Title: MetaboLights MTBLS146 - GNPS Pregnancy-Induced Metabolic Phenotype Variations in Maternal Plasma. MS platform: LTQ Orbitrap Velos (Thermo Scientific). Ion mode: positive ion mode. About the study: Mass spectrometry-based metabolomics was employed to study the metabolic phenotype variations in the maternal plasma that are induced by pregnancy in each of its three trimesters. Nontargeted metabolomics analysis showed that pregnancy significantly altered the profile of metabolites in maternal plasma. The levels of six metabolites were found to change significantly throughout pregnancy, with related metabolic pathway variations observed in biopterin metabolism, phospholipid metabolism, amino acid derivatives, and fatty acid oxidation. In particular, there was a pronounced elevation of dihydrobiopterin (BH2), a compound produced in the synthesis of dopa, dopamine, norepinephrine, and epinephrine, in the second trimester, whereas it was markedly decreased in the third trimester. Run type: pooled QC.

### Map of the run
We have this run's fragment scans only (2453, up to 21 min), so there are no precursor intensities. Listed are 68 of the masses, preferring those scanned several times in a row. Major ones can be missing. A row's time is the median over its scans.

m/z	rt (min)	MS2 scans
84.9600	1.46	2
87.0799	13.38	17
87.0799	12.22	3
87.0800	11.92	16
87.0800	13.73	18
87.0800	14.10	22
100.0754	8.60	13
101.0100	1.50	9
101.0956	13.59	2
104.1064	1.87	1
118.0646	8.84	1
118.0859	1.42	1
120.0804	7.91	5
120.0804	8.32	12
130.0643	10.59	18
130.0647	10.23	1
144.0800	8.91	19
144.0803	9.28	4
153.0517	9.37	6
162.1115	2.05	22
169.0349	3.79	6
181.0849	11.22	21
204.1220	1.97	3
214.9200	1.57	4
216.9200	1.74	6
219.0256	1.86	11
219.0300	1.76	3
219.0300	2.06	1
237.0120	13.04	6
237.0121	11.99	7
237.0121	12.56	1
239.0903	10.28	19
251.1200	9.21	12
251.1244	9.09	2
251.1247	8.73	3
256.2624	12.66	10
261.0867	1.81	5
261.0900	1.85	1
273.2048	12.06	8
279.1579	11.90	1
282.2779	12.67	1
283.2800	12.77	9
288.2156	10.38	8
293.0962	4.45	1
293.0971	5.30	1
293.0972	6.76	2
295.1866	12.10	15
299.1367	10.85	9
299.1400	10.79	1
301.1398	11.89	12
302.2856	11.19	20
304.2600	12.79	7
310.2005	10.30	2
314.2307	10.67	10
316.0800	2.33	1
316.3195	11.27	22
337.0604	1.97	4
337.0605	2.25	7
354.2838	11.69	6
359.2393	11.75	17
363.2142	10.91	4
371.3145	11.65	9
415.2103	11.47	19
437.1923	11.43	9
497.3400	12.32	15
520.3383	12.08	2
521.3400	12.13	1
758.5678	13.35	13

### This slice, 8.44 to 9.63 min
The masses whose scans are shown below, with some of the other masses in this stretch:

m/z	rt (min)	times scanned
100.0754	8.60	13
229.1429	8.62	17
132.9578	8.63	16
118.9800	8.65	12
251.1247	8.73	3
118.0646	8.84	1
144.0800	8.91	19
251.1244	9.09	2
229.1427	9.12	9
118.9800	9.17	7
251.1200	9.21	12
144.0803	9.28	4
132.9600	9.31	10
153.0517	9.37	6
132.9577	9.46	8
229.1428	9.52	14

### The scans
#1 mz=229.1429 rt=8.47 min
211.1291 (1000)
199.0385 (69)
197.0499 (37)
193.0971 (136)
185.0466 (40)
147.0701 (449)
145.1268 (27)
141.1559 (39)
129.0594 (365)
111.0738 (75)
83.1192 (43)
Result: Tentative composition C12H21O4+. This scan alone may not settle the call.

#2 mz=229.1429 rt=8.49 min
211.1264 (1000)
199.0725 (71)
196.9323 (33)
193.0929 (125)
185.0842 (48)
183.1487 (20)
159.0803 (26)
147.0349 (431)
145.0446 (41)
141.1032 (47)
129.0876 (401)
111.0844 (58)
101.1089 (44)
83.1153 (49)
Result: Tentative composition C12H21O4+. This scan alone may not settle the call. Some main peaks are unassigned, so the spectrum may be mixed.

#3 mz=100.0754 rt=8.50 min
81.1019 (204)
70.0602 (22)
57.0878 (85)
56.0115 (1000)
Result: Tentative composition C5H10NO+. Some main peaks are unassigned, so the spectrum may be mixed.

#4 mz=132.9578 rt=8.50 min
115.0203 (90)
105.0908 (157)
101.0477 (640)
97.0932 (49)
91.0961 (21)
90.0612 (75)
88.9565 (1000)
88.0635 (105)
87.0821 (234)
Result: Likely inorganic or metal-containing ion. This scan alone may not settle the call. Estimated probability 0.69.

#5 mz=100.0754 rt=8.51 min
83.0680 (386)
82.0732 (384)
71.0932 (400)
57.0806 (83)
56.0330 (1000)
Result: Tentative composition C5H10NO+. This scan alone may not settle the call. Some main peaks are unassigned, so the spectrum may be mixed.

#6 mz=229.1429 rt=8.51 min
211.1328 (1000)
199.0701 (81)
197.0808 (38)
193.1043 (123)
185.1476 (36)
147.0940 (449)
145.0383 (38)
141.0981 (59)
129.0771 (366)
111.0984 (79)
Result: Tentative composition C12H21O4+. This scan alone may not settle the call. Estimated probability 0.84.
Assigned peaks: 211.1328 C12H19O3+ loss of H2O

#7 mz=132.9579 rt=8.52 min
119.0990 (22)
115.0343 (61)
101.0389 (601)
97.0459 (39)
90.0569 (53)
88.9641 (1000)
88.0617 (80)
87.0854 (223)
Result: Likely inorganic or metal-containing ion. This scan alone may not settle the call. Estimated probability 0.65.

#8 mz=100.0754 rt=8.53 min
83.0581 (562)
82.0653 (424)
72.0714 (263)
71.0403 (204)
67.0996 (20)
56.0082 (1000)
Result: Tentative composition C5H10NO+. Some main peaks are unassigned, so the spectrum may be mixed.

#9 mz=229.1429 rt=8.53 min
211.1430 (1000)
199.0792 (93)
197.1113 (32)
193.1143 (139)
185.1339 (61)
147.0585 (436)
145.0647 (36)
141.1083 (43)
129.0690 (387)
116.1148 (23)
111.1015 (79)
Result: Tentative composition C12H21O4+. This scan alone may not settle the call. Some main peaks are unassigned, so the spectrum may be mixed.

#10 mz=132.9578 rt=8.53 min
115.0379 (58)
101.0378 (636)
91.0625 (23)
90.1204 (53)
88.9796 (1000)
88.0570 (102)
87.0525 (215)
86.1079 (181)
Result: Likely inorganic or metal-containing ion. This scan alone may not settle the call. Estimated probability 0.64.

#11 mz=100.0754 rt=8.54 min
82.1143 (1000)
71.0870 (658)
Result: Tentative composition C5H10NO+. Some main peaks are unassigned, so the spectrum may be mixed.

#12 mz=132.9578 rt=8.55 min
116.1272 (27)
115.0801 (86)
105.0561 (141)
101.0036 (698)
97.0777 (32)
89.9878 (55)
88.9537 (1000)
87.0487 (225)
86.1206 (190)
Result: Likely inorganic or metal-containing ion. This scan alone may not settle the call. Estimated probability 0.65.

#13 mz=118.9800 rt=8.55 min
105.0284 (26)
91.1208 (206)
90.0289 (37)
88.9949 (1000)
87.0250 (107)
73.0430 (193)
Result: Likely inorganic or metal-containing ion. This scan alone may not settle the call. Estimated probability 0.78.

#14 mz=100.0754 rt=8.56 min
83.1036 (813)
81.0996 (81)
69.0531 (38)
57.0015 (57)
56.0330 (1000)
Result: Tentative composition C5H10NO+. Some main peaks are unassigned, so the spectrum may be mixed.

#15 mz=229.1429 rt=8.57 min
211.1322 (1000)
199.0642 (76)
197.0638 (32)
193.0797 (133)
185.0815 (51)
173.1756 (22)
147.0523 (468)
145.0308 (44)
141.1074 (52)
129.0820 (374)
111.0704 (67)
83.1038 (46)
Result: Tentative composition C12H21O4+. This scan alone may not settle the call. Estimated probability 0.73.
Assigned peaks: 185.0815 C9H13O4+ loss of C3H8; 211.1322 C12H19O3+ loss of H2O

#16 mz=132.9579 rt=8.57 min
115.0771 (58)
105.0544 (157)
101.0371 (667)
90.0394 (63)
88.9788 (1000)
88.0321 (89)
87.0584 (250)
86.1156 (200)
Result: Likely inorganic or metal-containing ion. This scan alone may not settle the call. Estimated probability 0.68.

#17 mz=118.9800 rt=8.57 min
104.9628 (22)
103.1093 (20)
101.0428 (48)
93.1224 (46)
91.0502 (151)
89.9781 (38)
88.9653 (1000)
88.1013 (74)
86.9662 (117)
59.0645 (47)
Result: Likely inorganic or metal-containing ion. This scan alone may not settle the call. Estimated probability 0.78.

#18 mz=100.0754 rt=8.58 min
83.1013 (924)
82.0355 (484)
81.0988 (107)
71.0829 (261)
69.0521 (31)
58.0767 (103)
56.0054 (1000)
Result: Tentative composition C5H10NO+. Some main peaks are unassigned, so the spectrum may be mixed.

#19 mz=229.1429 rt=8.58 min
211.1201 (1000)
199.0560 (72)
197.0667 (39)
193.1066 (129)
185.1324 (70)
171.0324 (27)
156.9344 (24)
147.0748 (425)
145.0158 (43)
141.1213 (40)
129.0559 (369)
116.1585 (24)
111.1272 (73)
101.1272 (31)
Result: Tentative composition C12H21O4+. This scan alone may not settle the call. Some main peaks are unassigned, so the spectrum may be mixed.

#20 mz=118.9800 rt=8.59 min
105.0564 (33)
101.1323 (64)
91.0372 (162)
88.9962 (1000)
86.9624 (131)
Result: Likely inorganic or metal-containing ion. This scan alone may not settle the call. Estimated probability 0.78.

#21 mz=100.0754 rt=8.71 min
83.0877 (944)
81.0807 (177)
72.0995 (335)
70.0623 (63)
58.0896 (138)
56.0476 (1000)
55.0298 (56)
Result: Tentative composition C5H10NO+. Some main peaks are unassigned, so the spectrum may be mixed.

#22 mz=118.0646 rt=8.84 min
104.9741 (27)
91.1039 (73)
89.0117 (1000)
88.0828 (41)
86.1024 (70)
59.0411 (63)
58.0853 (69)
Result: Tentative composition C8H8N+. This scan alone may not settle the call. Some main peaks are unassigned, so the spectrum may be mixed.

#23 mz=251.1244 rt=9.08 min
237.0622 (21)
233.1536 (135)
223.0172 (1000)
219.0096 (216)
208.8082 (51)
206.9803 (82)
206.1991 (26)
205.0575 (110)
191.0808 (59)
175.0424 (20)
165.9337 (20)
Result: Tentative composition C12H20NaO4+. This ion alone may not settle the call. Some main peaks are unassigned, so the spectrum may be mixed.

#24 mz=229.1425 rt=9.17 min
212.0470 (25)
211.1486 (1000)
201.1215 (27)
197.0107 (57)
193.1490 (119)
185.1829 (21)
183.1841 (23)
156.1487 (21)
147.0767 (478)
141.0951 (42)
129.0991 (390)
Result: Tentative composition C12H21O4+. This scan alone may not settle the call. Some main peaks are unassigned, so the spectrum may be mixed.

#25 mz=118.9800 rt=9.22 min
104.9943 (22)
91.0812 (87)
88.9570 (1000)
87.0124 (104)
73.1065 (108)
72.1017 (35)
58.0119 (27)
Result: Likely inorganic or metal-containing ion. Estimated probability 0.80.

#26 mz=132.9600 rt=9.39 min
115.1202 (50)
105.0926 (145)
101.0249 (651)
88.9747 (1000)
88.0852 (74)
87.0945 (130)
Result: Likely inorganic or metal-containing ion. This scan alone may not settle the call. Estimated probability 0.78.

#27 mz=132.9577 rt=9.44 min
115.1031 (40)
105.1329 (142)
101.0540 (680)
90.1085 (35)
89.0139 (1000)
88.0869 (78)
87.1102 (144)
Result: Likely inorganic or metal-containing ion. This scan alone may not settle the call. Estimated probability 0.70.

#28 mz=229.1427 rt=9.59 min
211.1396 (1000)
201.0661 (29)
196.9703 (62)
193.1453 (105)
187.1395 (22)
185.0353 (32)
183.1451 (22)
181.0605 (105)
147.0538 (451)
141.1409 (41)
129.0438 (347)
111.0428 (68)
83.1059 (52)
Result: Tentative composition C12H21O4+. This scan alone may not settle the call. Some main peaks are unassigned, so the spectrum may be mixed.

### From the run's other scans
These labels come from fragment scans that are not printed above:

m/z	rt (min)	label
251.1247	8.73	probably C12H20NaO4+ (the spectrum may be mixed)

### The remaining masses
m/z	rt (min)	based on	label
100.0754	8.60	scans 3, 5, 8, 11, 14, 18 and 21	tentatively C5H10NO+ (the spectrum may be mixed)
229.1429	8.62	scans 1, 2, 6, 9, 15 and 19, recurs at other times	tentatively C12H21O4+ (perhaps background, or a peak's tail)
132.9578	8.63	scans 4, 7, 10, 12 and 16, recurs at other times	probably an inorganic or metal-containing ion (perhaps background, or a peak's tail)
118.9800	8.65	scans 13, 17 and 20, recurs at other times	probably an inorganic or metal-containing ion (perhaps background, or a peak's tail)
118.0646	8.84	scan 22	tentatively C8H8N+ (the spectrum may be mixed)
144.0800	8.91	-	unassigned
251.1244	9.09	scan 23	tentatively C12H20NaO4+ (the spectrum may be mixed)
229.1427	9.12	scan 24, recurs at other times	tentatively C12H21O4+ (the spectrum may be mixed) (perhaps background, or a peak's tail)
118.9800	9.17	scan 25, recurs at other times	probably an inorganic or metal-containing ion (perhaps background, or a peak's tail)
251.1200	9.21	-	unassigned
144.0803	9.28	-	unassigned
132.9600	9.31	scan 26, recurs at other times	probably an inorganic or metal-containing ion (perhaps background, or a peak's tail)
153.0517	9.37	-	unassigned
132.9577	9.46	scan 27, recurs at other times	probably an inorganic or metal-containing ion (perhaps background, or a peak's tail)
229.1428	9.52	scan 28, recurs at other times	tentatively C12H21O4+ (the spectrum may be mixed) (perhaps background, or a peak's tail)